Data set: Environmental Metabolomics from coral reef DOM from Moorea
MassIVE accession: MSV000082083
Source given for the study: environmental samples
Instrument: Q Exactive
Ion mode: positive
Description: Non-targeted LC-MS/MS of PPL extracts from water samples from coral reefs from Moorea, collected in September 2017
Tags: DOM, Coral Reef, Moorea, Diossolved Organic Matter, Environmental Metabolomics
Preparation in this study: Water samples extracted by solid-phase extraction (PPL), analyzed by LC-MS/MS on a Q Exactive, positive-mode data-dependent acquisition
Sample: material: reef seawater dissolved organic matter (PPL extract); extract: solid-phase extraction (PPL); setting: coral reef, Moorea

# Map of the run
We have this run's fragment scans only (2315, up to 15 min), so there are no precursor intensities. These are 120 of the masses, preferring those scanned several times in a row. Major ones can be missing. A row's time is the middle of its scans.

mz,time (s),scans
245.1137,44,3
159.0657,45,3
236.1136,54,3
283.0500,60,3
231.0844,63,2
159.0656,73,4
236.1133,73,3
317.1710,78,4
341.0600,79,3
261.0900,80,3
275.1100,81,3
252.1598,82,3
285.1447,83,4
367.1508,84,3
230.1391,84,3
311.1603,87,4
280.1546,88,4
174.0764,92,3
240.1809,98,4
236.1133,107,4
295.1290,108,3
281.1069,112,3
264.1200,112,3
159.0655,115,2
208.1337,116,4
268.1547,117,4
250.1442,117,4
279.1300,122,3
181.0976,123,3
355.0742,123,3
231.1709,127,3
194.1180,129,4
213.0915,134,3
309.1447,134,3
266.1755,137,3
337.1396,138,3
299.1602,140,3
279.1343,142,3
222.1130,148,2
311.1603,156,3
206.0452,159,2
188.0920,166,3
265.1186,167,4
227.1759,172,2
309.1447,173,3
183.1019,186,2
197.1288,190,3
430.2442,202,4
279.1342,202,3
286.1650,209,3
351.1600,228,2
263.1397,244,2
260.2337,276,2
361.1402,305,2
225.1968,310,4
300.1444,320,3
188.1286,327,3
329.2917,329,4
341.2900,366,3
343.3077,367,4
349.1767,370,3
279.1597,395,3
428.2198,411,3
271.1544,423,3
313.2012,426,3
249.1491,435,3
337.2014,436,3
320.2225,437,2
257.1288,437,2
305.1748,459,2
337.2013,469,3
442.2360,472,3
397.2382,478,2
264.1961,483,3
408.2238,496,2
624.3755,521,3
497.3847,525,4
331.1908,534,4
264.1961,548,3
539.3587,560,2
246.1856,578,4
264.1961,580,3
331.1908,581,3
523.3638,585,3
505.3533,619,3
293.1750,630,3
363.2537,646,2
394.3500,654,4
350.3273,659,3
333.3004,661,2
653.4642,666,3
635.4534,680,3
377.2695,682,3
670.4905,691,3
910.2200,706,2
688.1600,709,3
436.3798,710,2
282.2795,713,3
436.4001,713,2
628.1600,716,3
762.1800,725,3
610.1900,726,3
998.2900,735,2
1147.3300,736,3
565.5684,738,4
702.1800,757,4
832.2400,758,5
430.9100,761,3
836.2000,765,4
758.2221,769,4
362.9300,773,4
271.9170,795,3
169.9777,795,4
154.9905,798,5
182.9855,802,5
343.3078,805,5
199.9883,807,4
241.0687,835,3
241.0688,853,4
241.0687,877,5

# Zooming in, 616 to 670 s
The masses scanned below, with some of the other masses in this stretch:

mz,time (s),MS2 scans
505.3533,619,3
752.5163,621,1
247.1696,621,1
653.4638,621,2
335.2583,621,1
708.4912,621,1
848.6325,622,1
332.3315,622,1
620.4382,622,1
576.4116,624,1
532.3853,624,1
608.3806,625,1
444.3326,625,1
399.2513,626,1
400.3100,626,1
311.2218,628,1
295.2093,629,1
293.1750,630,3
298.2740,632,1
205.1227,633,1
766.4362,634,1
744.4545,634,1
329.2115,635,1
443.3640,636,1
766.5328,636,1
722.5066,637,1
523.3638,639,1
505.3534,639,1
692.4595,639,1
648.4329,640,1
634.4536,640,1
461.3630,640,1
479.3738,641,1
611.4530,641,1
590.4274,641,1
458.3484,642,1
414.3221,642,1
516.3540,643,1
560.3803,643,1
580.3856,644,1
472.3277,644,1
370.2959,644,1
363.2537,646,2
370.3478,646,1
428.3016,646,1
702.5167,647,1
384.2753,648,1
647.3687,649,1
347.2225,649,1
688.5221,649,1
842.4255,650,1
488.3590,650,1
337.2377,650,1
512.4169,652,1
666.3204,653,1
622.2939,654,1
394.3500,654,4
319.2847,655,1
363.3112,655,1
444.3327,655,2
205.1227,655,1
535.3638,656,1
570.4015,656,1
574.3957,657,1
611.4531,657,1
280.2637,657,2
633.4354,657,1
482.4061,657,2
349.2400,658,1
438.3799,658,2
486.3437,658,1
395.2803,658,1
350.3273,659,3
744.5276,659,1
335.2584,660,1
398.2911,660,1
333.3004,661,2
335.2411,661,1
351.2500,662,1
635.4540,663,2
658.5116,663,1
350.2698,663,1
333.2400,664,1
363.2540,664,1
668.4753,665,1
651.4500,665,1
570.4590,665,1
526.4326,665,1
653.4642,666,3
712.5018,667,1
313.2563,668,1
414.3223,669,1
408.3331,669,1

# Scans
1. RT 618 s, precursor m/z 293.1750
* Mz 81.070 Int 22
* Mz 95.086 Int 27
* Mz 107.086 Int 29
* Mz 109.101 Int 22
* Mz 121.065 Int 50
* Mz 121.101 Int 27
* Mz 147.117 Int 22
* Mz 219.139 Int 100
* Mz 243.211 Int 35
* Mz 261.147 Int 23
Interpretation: Composition C17H25O4+; not identified further.
Fragment ions: 219.139 = C14H19O2+ | 147.117 = C11H15+ | 121.101 = C9H13+ | 121.065 = C8H9O+ | 109.101 = C8H13+ | 107.086 = C8H11+ | 95.086 = C7H11+ | 81.070 = C6H9+

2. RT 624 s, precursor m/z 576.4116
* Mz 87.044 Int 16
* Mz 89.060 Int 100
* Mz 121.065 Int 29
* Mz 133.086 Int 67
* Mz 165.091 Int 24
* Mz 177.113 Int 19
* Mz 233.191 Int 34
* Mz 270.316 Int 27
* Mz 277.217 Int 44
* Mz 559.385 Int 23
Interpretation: Composition C30H58NO9+; not identified further.
Fragment ions: 559.385 = C30H55O9+ | 277.217 = C18H29O2+ | 270.316 = C18H40N+ | 233.191 = C16H25O+ | 177.113 = C8H17O4+ | 165.091 = C10H13O2+ | 133.086 = C6H13O3+ | 121.065 = C8H9O+ | 89.060 = C4H9O2+ | 87.044 = C4H7O2+

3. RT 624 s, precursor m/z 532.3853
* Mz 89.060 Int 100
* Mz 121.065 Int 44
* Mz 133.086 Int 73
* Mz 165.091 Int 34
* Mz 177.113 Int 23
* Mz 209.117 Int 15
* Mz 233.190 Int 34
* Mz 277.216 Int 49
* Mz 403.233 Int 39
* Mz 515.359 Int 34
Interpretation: [M+NH4]+ of C28H50O8, probably CC(C)(C)CC(C)(C)c1ccc(OCCOCCOCCOCCOCCOCCOCCO)cc1. Likely class: Benzene and substituted derivatives.
Ranked candidates for C28H50O8 [M+NH4]+: 78% CC(C)(C)CC(C)(C)c1ccc(OCCOCCOCCOCCOCCOCCOCCO)cc1 | 22% not listed
Fragment ions: 515.359 = C28H51O8+ | 403.233 = C20H35O8+ (*c1ccc(OCCOCCOCCOCCOCCOCCOCCO)cc1) | 277.216 = C18H29O2+ (*CCOCCOc1ccc(C(C)(C)CC(C)(C)C)cc1) | 233.190 = C16H25O+ (*CCOc1ccc(C(C)(C)CC(C)(C)C)cc1) | 209.117 = C12H17O3+ | 165.091 = C10H13O2+ | 121.065 = C8H9O+

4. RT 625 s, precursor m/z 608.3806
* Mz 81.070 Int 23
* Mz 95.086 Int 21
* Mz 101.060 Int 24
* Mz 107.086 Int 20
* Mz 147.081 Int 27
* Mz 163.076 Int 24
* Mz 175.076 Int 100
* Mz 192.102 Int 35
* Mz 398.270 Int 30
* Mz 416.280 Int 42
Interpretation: Ion formula probably C33H54NO9+.
Fragment ions: 416.280 = C25H38NO4+ | 398.270 = C25H36NO3+ | 192.102 = C11H14NO2+ | 175.076 = C11H11O2+ | 163.076 = C10H11O2+ | 147.081 = C10H11O+ | 107.086 = C8H11+ | 101.060 = C5H9O2+ | 95.086 = C7H11+ | 81.070 = C6H9+

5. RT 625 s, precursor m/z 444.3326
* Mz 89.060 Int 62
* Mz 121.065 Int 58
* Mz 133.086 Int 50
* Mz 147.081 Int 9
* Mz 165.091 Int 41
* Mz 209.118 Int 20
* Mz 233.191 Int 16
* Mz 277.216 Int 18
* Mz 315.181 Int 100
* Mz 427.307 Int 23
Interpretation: [M+NH4]+ of C24H42O6, probably CC(C)(C)CC(C)(C)c1ccc(OCCOCCOCCOCCOCCO)cc1.
Ranked candidates for C24H42O6 [M+NH4]+: 76% CC(C)(C)CC(C)(C)c1ccc(OCCOCCOCCOCCOCCO)cc1 | 24% not listed
Fragment ions: 427.307 = C24H43O6+ | 315.181 = C16H27O6+ (*c1ccc(OCCOCCOCCOCCOCCO)cc1) | 233.191 = C16H25O+ (*CCOc1ccc(C(C)(C)CC(C)(C)C)cc1) | 209.118 = C12H17O3+ | 165.091 = C10H13O2+ | 147.081 = C10H11O+ | 121.065 = C8H9O+

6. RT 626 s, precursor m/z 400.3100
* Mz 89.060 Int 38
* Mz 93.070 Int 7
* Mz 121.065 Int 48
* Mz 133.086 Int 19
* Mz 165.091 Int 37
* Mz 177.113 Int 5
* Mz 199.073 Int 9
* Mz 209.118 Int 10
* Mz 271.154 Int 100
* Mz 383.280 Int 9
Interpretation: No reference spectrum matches. No confident formula. By mass alone: 165.091 C10H13O2+, 133.086 C6H13O3+, 121.065 C8H9O+, 93.070 C7H9+, 89.060 C4H9O2+. Often a marker: 133.086 (polyethylene glycol unit), 89.060 (polyethylene glycol unit); isomers are possible.

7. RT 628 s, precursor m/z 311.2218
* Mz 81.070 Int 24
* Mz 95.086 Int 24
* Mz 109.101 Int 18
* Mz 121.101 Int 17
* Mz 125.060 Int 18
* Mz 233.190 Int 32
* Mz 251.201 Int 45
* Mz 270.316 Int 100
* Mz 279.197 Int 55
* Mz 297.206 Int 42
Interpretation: C18H31O4+; most likely C18H30O4 as [M+H]+. No structure assigned.
Fragment ions: 297.206 = C17H29O4+ | 279.197 = C17H27O3+ | 251.201 = C16H27O2+ | 233.190 = C16H25O+ | 125.060 = C7H9O2+ | 121.101 = C9H13+ | 109.101 = C8H13+ | 95.086 = C7H11+ | 81.070 = C6H9+

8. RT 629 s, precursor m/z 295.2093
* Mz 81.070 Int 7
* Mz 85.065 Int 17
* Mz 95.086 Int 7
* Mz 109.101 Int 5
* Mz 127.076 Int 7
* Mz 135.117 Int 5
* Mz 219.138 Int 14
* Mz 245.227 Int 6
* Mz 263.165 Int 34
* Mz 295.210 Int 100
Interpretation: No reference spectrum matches. No confident formula. By mass alone: 135.117 C10H15+, 109.101 C8H13+, 95.086 C7H11+, 85.065 C5H9O+, 81.070 C6H9+.

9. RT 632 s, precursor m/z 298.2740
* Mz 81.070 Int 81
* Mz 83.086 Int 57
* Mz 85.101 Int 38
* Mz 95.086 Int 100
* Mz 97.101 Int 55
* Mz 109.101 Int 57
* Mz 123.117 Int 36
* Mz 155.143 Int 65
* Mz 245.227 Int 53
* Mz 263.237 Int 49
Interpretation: Composition C18H36NO2+; not identified further. Likely class: Fatty Acyls.
Fragment ions: 263.237 = C18H31O+ | 245.227 = C18H29+ | 155.143 = C10H19O+ | 123.117 = C9H15+ | 109.101 = C8H13+ | 97.101 = C7H13+ | 95.086 = C7H11+ | 85.101 = C6H13+ | 83.086 = C6H11+ | 81.070 = C6H9+

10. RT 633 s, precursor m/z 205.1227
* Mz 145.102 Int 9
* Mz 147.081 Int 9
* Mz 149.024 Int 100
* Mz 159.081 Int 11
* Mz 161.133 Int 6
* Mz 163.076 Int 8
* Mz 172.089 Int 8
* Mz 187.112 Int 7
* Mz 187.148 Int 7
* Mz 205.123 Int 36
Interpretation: Composition C13H17O2+; not identified further. Much of the strong signal is not assigned to this ion.

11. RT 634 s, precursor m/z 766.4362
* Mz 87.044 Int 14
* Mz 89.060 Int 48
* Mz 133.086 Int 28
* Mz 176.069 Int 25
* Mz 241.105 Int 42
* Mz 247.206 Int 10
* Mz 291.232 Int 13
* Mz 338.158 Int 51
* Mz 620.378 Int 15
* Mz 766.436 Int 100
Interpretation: Ion formula probably C38H65NNaO13+. This ion alone may not settle the call.
Fragment ions: 766.436 = C38H65NNaO13+ precursor | 620.378 = C32H55NNaO9+ | 338.158 = C15H25NNaO6+ | 291.232 = C19H31O2+ | 247.206 = C17H27O+ | 241.105 = C10H18NaO5+ | 176.069 = C8H11NNaO2+ | 133.086 = C6H13O3+ | 89.060 = C4H9O2+ | 87.044 = C4H7O2+

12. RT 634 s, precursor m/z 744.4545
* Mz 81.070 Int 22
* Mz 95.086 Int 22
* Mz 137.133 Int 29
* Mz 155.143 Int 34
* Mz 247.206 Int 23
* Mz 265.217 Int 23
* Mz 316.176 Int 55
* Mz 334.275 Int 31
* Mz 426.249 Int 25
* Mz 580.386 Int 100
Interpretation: Ion formula probably C38H66NO13+.
Fragment ions: 580.386 = C32H54NO8+ | 426.249 = C22H36NO7+ | 334.275 = C21H36NO2+ | 316.176 = C15H26NO6+ | 265.217 = C17H29O2+ | 247.206 = C17H27O+ | 155.143 = C10H19O+ | 137.133 = C10H17+ | 95.086 = C7H11+ | 81.070 = C6H9+

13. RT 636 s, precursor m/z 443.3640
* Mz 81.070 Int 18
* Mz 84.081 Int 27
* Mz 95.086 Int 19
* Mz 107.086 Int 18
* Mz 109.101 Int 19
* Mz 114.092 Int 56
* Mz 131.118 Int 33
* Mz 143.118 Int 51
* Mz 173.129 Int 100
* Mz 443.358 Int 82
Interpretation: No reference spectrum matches. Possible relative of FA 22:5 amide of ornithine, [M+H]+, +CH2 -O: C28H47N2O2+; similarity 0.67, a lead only. Formula candidates: C28H47N2O2+ 0.75. Top candidate: [M+H]+ of C28H46N2O2. Assuming C28H47N2O2+: fragment formulas: 173.129 C8H17N2O2+, 143.118 C7H15N2O+, 131.118 C6H15N2O+, 114.092 C6H12NO+, 109.101 C8H13+, 107.086 C8H11+, 95.086 C7H11+, 84.081 C5H10N+, 81.070 C6H9+.

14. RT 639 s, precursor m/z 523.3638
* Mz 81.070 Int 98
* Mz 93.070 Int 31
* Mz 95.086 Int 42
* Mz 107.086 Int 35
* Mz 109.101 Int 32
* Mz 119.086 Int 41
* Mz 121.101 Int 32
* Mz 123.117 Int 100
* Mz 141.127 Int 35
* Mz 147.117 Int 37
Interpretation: Ion formula probably C30H51O7+.
Fragment ions: 147.117 = C11H15+ | 141.127 = C9H17O+ | 123.117 = C9H15+ | 121.101 = C9H13+ | 119.086 = C9H11+ | 109.101 = C8H13+ | 107.086 = C8H11+ | 95.086 = C7H11+ | 93.070 = C7H9+ | 81.070 = C6H9+

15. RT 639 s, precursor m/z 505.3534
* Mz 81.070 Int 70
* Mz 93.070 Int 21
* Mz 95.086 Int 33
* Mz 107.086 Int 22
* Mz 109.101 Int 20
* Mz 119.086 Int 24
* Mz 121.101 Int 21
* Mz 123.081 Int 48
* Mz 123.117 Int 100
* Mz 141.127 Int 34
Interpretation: Composition C30H49O6+; not identified further.
Fragment ions: 141.127 = C9H17O+ | 123.117 = C9H15+ | 123.081 = C8H11O+ | 121.101 = C9H13+ | 119.086 = C9H11+ | 109.101 = C8H13+ | 107.086 = C8H11+ | 95.086 = C7H11+ | 93.070 = C7H9+ | 81.070 = C6H9+

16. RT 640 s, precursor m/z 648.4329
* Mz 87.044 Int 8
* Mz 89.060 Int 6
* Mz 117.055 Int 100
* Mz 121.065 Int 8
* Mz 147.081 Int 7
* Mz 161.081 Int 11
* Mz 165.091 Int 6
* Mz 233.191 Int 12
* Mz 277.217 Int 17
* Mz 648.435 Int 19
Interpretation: C33H62NO11+; most likely C33H58O11 as [M+NH4]+. No structure assigned.
Ranked candidates for C33H58O11 [M+NH4]+: 19% COC(=O)COCCOCCOCCOCCOCCOCCOCCOCCOc1ccc(C(C)(C)CC(C)(C)C)cc1 (in silico) | 4% CCCCCCCCc1ccc(OCCOCCOCCOCCOCCOCCOCCOCCOCC(=O)OC)cc1 | 77% not listed
Fragment ions: 648.435 = C33H62NO11+ precursor | 277.217 = C18H29O2+ | 233.191 = C16H25O+ | 165.091 = C10H13O2+ | 161.081 = C7H13O4+ | 147.081 = C10H11O+ | 121.065 = C8H9O+ | 117.055 = C5H9O3+ | 89.060 = C4H9O2+ | 87.044 = C4H7O2+

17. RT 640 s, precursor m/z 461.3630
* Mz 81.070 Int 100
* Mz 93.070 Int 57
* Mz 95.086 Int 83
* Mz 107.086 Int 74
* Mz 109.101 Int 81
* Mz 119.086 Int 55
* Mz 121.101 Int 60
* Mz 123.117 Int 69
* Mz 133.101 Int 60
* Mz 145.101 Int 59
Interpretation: Ion formula probably C29H49O4+. This ion alone may not settle the call.
Fragment ions: 145.101 = C11H13+ | 133.101 = C10H13+ | 123.117 = C9H15+ | 121.101 = C9H13+ | 119.086 = C9H11+ | 109.101 = C8H13+ | 107.086 = C8H11+ | 95.086 = C7H11+ | 93.070 = C7H9+ | 81.070 = C6H9+

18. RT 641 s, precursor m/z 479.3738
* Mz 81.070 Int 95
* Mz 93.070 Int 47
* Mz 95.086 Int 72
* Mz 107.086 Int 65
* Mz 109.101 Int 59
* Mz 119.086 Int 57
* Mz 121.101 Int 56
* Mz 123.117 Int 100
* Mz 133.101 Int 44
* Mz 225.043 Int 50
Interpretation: Ion formula probably C29H51O5+.
Fragment ions: 133.101 = C10H13+ | 123.117 = C9H15+ | 121.101 = C9H13+ | 119.086 = C9H11+ | 109.101 = C8H13+ | 107.086 = C8H11+ | 95.086 = C7H11+ | 93.070 = C7H9+ | 81.070 = C6H9+

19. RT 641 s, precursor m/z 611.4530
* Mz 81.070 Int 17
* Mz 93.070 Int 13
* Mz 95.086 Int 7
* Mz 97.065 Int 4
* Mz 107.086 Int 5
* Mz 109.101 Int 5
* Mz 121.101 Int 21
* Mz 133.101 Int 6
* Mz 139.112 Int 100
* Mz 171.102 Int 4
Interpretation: Ion formula probably C35H63O8+.
Fragment ions: 171.102 = C9H15O3+ | 139.112 = C9H15O+ | 133.101 = C10H13+ | 121.101 = C9H13+ | 109.101 = C8H13+ | 107.086 = C8H11+ | 97.065 = C6H9O+ | 95.086 = C7H11+ | 93.070 = C7H9+ | 81.070 = C6H9+

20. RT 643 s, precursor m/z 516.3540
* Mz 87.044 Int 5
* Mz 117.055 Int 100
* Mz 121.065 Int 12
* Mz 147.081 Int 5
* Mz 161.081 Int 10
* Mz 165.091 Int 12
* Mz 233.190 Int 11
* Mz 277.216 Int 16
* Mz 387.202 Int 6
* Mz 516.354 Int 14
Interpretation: C27H50NO8+; most likely C27H46O8 as [M+NH4]+. No structure assigned.
Ranked candidates for C27H46O8 [M+NH4]+: 23% COC(=O)COCCOCCOCCOCCOCCOc1ccc(C(C)(C)CC(C)(C)C)cc1 (in silico) | 77% not listed
Fragment ions: 516.354 = C27H50NO8+ precursor | 387.202 = C19H31O8+ | 277.216 = C18H29O2+ | 233.190 = C16H25O+ | 165.091 = C10H13O2+ | 161.081 = C7H13O4+ | 147.081 = C10H11O+ | 121.065 = C8H9O+ | 117.055 = C5H9O3+ | 87.044 = C4H7O2+

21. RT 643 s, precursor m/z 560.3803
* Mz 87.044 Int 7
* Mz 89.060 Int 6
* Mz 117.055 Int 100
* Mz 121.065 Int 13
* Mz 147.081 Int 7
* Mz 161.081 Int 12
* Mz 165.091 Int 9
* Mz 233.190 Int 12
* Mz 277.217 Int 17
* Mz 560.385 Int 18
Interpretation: C29H54NO9+; most likely C29H50O9 as [M+NH4]+. No structure assigned.
Ranked candidates for C29H50O9 [M+NH4]+: 22% COC(=O)COCCOCCOCCOCCOCCOCCOc1ccc(C(C)(C)CC(C)(C)C)cc1 (in silico) | 4% CCCCCCCCc1ccc(OCCOCCOCCOCCOCCOCCOCC(=O)OC)cc1 | 74% not listed
Fragment ions: 560.385 = C29H54NO9+ precursor | 277.217 = C18H29O2+ | 233.190 = C16H25O+ | 165.091 = C10H13O2+ | 161.081 = C7H13O4+ | 147.081 = C10H11O+ | 121.065 = C8H9O+ | 117.055 = C5H9O3+ | 89.060 = C4H9O2+ | 87.044 = C4H7O2+

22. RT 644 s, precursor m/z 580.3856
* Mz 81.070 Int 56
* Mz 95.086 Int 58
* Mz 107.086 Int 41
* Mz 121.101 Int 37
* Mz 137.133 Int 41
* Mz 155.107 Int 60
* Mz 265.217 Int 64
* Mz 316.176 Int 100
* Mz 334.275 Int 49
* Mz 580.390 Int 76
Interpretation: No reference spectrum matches. Formula candidates: C32H54NO8+ 0.87. Assuming C32H54NO8+: assigned ions: 334.275 C21H36NO2+, 316.176 C15H26NO6+, 265.217 C17H29O2+, 155.107 C9H15O2+, 137.133 C10H17+, 121.101 C9H13+, 107.086 C8H11+, 95.086 C7H11+, 81.070 C6H9+.

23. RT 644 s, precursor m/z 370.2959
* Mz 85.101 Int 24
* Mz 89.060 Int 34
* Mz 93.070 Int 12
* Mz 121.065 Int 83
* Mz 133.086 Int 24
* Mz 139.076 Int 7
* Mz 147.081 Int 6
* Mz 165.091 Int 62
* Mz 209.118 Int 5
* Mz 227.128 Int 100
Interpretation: C21H40NO4+; most likely C21H36O4 as [M+NH4]+. No structure assigned. Likely class: Phenol ethers.
Ranked candidates for C21H36O4 [M+NH4]+: 29% CCCCCCC(C)(C)c1ccc(OCCOCCOCCO)cc1 | 71% not listed
Fragment ions: 227.128 = C12H19O4+ | 165.091 = C10H13O2+ | 147.081 = C10H11O+ | 139.076 = C8H11O2+ | 121.065 = C8H9O+ | 93.070 = C7H9+ | 85.101 = C6H13+

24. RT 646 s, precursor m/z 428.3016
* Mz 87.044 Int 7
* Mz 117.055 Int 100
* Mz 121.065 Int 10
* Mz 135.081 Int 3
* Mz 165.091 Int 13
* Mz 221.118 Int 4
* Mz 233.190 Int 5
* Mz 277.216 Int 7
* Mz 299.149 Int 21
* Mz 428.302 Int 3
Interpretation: C23H42NO6+; most likely C23H38O6 as [M+NH4]+. No structure assigned. Likely class: Benzene and substituted derivatives.
Ranked candidates for C23H38O6 [M+NH4]+: 20% COC(=O)COCCOCCOCCOc1ccc(C(C)(C)CC(C)(C)C)cc1 (in silico) | 4% CCCCCCCCc1ccc(OCCOCCOCCOCC(=O)OC)cc1 | 76% not listed
Fragment ions: 428.302 = C23H42NO6+ precursor | 299.149 = C15H23O6+ | 277.216 = C18H29O2+ | 233.190 = C16H25O+ | 165.091 = C10H13O2+ | 121.065 = C8H9O+ | 117.055 = C5H9O3+ | 87.044 = C4H7O2+

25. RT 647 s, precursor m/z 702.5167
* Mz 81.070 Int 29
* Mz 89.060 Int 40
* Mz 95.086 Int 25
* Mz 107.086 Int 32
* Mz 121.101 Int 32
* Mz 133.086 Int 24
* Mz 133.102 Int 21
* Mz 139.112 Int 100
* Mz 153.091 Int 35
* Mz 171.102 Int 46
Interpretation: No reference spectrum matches. Formula candidates: C38H72NO10+ 0.82. Assuming C38H72NO10+: fragment formulas: 171.102 C9H15O3+, 153.091 C9H13O2+, 139.112 C9H15O+, 133.102 C10H13+, 121.101 C9H13+, 107.086 C8H11+, 95.086 C7H11+, 81.070 C6H9+.

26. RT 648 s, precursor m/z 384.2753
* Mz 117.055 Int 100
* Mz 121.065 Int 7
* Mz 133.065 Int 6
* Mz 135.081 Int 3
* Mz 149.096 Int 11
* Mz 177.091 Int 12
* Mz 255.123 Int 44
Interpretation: Composition C21H38NO5+; not identified further. Likely class: Benzene and substituted derivatives.
Fragment ions: 255.123 = C13H19O5+ | 177.091 = C11H13O2+ | 149.096 = C10H13O+ | 133.065 = C9H9O+ | 121.065 = C8H9O+ | 117.055 = C5H9O3+

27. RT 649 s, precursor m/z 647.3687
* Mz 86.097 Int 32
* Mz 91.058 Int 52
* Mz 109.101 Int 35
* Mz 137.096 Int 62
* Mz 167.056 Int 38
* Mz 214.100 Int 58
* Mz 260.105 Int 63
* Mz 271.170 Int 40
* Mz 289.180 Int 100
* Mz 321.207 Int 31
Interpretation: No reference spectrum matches. No confident formula. By mass alone: 137.096 C9H13O+, 109.101 C8H13+, 86.097 C5H12N+. Often a marker: 86.097 (leucine or isoleucine immonium); isomers are possible.

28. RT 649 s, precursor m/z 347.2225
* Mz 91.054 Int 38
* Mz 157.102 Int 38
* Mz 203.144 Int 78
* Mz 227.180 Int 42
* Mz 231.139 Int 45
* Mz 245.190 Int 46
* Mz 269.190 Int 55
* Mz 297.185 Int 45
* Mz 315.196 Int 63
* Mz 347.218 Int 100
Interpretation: Composition C21H31O4+; not identified further.
Fragment ions: 315.196 = C20H27O3+ | 297.185 = C20H25O2+ | 269.190 = C19H25O+ | 245.190 = C17H25O+ | 231.139 = C15H19O2+ | 227.180 = C17H23+ | 203.144 = C14H19O+ | 157.102 = C12H13+ | 91.054 = C7H7+

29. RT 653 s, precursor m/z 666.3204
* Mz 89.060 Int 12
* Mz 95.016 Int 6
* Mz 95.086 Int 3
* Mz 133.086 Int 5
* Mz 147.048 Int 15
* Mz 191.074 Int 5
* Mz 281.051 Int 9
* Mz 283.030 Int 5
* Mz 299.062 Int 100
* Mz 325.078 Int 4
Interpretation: Likely siloxane background ion.

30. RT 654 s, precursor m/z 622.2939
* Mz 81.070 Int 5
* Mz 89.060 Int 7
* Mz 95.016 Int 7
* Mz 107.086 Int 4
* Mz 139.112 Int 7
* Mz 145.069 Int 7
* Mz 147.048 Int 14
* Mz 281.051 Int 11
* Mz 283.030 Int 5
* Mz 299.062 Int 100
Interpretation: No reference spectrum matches. No confident formula. By mass alone: 139.112 C9H15O+, 89.060 C4H9O2+.

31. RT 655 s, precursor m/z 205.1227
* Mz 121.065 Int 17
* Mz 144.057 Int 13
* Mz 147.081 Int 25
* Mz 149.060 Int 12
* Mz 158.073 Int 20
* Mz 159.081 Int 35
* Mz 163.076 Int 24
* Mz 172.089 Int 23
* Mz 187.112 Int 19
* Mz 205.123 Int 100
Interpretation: Composition C13H17O2+; not identified further. Possibly formed in the source.
Fragment ions: 205.123 = C13H17O2+ precursor | 187.112 = C13H15O+ | 172.089 = C12H12O+• | 163.076 = C10H11O2+ | 159.081 = C11H11O+ | 158.073 = C11H10O+• | 149.060 = C9H9O2+ | 147.081 = C10H11O+ | 144.057 = C10H8O+• | 121.065 = C8H9O+

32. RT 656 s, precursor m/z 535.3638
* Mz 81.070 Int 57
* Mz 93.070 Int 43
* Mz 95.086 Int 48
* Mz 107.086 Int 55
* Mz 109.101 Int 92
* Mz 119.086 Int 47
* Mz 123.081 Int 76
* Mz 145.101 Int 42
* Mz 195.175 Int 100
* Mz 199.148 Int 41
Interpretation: Ion formula probably C31H51O7+.
Fragment ions: 199.148 = C15H19+ | 195.175 = C13H23O+ | 145.101 = C11H13+ | 123.081 = C8H11O+ | 119.086 = C9H11+ | 109.101 = C8H13+ | 107.086 = C8H11+ | 95.086 = C7H11+ | 93.070 = C7H9+ | 81.070 = C6H9+

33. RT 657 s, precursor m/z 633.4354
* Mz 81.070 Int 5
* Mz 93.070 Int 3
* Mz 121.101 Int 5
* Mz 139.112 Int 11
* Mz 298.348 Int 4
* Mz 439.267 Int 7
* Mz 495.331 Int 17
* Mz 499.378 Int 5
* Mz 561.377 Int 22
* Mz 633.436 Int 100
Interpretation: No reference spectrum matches. Formula candidates: C35H62NaO8+ 0.21. By mass alone: 139.112 C9H15O+, 121.101 C9H13+, 93.070 C7H9+, 81.070 C6H9+.

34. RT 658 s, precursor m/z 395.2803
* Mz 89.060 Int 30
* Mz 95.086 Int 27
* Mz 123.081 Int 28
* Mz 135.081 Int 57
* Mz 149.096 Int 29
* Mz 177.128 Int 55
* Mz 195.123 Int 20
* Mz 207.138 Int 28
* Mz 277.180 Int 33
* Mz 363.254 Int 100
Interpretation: Composition C23H39O5+; not identified further.
Fragment ions: 363.254 = C22H35O4+ | 277.180 = C17H25O3+ | 207.138 = C13H19O2+ | 195.123 = C8H19O5+ | 177.128 = C12H17O+ | 149.096 = C10H13O+ | 135.081 = C9H11O+ | 123.081 = C8H11O+ | 95.086 = C7H11+

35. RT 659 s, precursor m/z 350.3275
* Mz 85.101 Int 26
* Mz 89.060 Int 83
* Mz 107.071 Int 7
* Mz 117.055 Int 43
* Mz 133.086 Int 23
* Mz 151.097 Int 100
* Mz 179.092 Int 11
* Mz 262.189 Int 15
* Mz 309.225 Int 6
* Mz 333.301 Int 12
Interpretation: C19H44NO4+; most likely C19H40O4 as [M+NH4]+. No structure assigned.
Ranked candidates for C19H40O4 [M+NH4]+: 48% 2-[2-(2-tridecoxyethoxy)ethoxy]ethanol, CCCCCCCCCCCCCOCCOCCOCCO | 52% not listed
Fragment ions: 333.301 = C19H41O4+ | 151.097 = C6H15O4+ | 117.055 = C5H9O3+ | 107.071 = C4H11O3+ | 85.101 = C6H13+

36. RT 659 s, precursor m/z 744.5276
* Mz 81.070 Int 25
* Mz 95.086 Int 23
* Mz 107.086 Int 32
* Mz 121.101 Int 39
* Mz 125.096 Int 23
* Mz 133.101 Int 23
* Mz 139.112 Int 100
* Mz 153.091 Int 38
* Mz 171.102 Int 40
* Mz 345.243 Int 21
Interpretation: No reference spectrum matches. Formula candidates: C40H74NO11+ 0.79. Assuming C40H74NO11+: assigned product ions: 345.243 C22H33O3+, 171.102 C9H15O3+, 153.091 C9H13O2+, 139.112 C9H15O+, 133.101 C10H13+, 125.096 C8H13O+, 121.101 C9H13+, 107.086 C8H11+, 95.086 C7H11+, 81.070 C6H9+.

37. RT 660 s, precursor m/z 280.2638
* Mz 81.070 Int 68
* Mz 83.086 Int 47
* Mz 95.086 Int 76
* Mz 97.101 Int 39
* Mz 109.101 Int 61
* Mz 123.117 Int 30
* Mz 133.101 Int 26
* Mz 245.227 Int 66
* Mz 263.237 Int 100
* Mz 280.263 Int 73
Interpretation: Composition C18H34NO+; not identified further.
Fragment ions: 280.263 = C18H34NO+ precursor | 263.237 = C18H31O+ | 245.227 = C18H29+ | 133.101 = C10H13+ | 123.117 = C9H15+ | 109.101 = C8H13+ | 97.101 = C7H13+ | 95.086 = C7H11+ | 83.086 = C6H11+ | 81.070 = C6H9+

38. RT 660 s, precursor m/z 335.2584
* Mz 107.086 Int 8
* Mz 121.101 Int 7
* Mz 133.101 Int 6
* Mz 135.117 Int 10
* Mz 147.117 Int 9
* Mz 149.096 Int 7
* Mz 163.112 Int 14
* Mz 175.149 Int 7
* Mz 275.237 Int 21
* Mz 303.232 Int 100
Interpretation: C21H35O3+; most likely C21H34O3 as [M+H]+. No structure assigned.
Fragment ions: 303.232 = C20H31O2+ | 275.237 = C19H31O+ | 175.149 = C13H19+ | 163.112 = C11H15O+ | 149.096 = C10H13O+ | 147.117 = C11H15+ | 135.117 = C10H15+ | 133.101 = C10H13+ | 121.101 = C9H13+ | 107.086 = C8H11+

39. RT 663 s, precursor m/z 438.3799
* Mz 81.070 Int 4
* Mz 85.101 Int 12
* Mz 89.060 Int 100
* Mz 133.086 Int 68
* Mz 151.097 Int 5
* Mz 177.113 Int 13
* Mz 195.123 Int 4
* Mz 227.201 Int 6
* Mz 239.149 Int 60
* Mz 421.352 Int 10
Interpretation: C23H52NO6+; most likely C23H48O6 as [M+NH4]+. No structure assigned. Likely class: Organooxygen compounds.
Fragment ions: 421.352 = C23H49O6+ | 239.149 = C10H23O6+ | 227.201 = C14H27O2+ | 195.123 = C8H19O5+ | 151.097 = C6H15O4+ | 85.101 = C6H13+ | 81.070 = C6H9+

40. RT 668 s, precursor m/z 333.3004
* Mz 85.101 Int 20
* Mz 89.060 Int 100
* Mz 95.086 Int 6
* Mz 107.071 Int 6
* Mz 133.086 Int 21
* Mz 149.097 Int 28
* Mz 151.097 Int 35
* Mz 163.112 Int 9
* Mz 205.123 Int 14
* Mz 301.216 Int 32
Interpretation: Appears at about the same time as scan 35, and together they fit one molecule, C19H40O4, as [M+NH4]+ there and [M+H]+ here. That would make the ion C19H41O4+.
Ranked candidates for C19H40O4 [M+H]+: 51% 2-[2-(2-tridecoxyethoxy)ethoxy]ethanol, CCCCCCCCCCCCCOCCOCCOCCO | 49% not listed
Fragment ions: 151.097 = C6H15O4+ | 107.071 = C4H11O3+ | 95.086 = C7H11+ | 85.101 = C6H13+

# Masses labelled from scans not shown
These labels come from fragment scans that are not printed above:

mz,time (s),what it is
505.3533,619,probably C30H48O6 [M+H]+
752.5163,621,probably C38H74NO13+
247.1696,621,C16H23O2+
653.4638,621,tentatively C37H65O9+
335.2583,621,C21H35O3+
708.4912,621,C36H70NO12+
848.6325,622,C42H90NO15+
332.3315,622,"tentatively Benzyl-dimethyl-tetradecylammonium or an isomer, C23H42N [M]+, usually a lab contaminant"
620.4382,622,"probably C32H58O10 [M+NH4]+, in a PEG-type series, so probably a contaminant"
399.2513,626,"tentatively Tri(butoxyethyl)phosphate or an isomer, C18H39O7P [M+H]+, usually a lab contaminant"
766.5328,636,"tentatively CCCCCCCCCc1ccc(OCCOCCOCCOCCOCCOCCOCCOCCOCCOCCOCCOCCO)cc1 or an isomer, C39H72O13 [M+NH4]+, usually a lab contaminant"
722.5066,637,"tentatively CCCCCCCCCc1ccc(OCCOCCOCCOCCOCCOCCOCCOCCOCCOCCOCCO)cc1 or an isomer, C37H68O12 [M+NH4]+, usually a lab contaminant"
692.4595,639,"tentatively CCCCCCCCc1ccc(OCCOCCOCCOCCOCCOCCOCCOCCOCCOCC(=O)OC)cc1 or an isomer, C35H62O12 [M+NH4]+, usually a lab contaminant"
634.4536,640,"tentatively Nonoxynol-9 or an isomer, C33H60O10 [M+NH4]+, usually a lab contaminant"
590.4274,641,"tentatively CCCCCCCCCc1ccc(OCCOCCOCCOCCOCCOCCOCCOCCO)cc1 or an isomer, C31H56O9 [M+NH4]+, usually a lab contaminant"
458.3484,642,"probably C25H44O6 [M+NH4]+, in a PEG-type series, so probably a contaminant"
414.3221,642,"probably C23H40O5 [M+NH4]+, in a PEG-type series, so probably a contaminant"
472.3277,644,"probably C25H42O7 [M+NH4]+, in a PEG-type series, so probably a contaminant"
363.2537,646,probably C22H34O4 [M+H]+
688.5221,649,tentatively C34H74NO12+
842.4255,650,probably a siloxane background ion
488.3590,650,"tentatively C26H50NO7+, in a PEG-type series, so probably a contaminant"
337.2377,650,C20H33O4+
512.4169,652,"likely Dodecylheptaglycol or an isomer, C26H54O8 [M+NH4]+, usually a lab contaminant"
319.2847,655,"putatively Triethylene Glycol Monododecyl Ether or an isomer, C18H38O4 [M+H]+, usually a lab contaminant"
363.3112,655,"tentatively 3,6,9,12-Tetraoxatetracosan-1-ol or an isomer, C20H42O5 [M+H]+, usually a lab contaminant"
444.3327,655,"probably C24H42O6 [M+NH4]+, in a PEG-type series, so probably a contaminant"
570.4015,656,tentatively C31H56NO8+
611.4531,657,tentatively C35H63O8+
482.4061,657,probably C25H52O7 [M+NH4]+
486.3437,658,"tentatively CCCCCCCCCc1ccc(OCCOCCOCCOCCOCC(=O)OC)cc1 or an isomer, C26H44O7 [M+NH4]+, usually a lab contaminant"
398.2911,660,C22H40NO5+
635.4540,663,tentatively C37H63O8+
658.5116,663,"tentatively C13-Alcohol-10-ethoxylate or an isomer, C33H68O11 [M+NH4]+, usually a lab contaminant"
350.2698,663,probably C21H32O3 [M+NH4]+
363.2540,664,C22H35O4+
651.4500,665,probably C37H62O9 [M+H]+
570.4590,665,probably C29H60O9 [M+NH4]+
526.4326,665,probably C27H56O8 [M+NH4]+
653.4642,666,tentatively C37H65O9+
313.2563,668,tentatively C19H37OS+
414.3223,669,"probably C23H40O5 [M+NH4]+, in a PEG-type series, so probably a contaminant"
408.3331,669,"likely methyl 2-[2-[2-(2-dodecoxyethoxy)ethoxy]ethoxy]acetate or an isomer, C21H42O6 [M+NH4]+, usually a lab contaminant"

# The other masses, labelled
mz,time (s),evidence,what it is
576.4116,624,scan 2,"C30H58NO9+, in a PEG-type series, so probably a contaminant"
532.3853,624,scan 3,"likely CC(C)(C)CC(C)(C)c1ccc(OCCOCCOCCOCCOCCOCCOCCO)cc1, C28H50O8 [M+NH4]+, usually a lab contaminant"
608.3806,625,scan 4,tentatively C33H54NO9+
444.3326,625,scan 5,"likely CC(C)(C)CC(C)(C)c1ccc(OCCOCCOCCOCCOCCO)cc1, C24H42O6 [M+NH4]+, usually a lab contaminant"
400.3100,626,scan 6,unlabelled
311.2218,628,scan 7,probably C18H30O4 [M+H]+
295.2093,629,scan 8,unlabelled
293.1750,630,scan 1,C17H25O4+
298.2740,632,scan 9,C18H36NO2+
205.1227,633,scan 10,probably C13H17O2+ (the spectrum may be mixed)
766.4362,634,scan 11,tentatively C38H65NNaO13+
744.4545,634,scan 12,tentatively C38H66NO13+
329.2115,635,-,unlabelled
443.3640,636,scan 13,unlabelled
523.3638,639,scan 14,tentatively C30H51O7+
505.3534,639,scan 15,C30H49O6+
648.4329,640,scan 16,probably C33H58O11 [M+NH4]+
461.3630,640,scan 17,tentatively C29H49O4+
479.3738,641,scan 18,tentatively C29H51O5+
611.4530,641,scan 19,tentatively C35H63O8+
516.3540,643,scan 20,"probably C27H46O8 [M+NH4]+, in a PEG-type series, so probably a contaminant"
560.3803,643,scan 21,"probably C29H50O9 [M+NH4]+, in a PEG-type series, so probably a contaminant"
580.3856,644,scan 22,unlabelled
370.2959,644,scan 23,"probably C21H36O4 [M+NH4]+, in a PEG-type series, so probably a contaminant"
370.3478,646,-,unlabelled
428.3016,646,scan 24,"probably C23H38O6 [M+NH4]+, in a PEG-type series, so probably a contaminant"
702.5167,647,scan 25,unlabelled
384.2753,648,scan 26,"C21H38NO5+, in a PEG-type series, so probably a contaminant"
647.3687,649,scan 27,unlabelled
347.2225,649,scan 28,C21H31O4+
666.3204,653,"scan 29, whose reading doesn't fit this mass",unlabelled
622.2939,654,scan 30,unlabelled
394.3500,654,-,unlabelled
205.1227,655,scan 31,C13H17O2+
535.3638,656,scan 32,tentatively C31H51O7+
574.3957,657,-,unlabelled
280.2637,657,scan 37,C18H34NO+
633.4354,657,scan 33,unlabelled
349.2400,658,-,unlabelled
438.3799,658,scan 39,probably C23H48O6 [M+NH4]+
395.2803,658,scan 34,C23H39O5+
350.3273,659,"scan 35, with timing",probably [M+NH4]+ of the molecule that gives 333.3004 (C19H40O4)
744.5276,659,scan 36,unlabelled
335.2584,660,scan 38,probably C21H34O3 [M+H]+
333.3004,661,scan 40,probably C19H40O4 [M+H]+
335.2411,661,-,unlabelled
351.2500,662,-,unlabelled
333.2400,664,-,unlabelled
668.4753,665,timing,probably [M+NH4]+ of the molecule that gives 651.4500 (C37H62O9)
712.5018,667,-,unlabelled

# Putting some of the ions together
- At 661 s, 2 masses probably come from one molecule, C19H40O4: 333.3004 [M+H]+ and 350.3273 [M+NH4]+.
- At 665 s, 2 masses probably come from one molecule, C37H62O9: 651.4500 [M+H]+ and 668.4753 [M+NH4]+.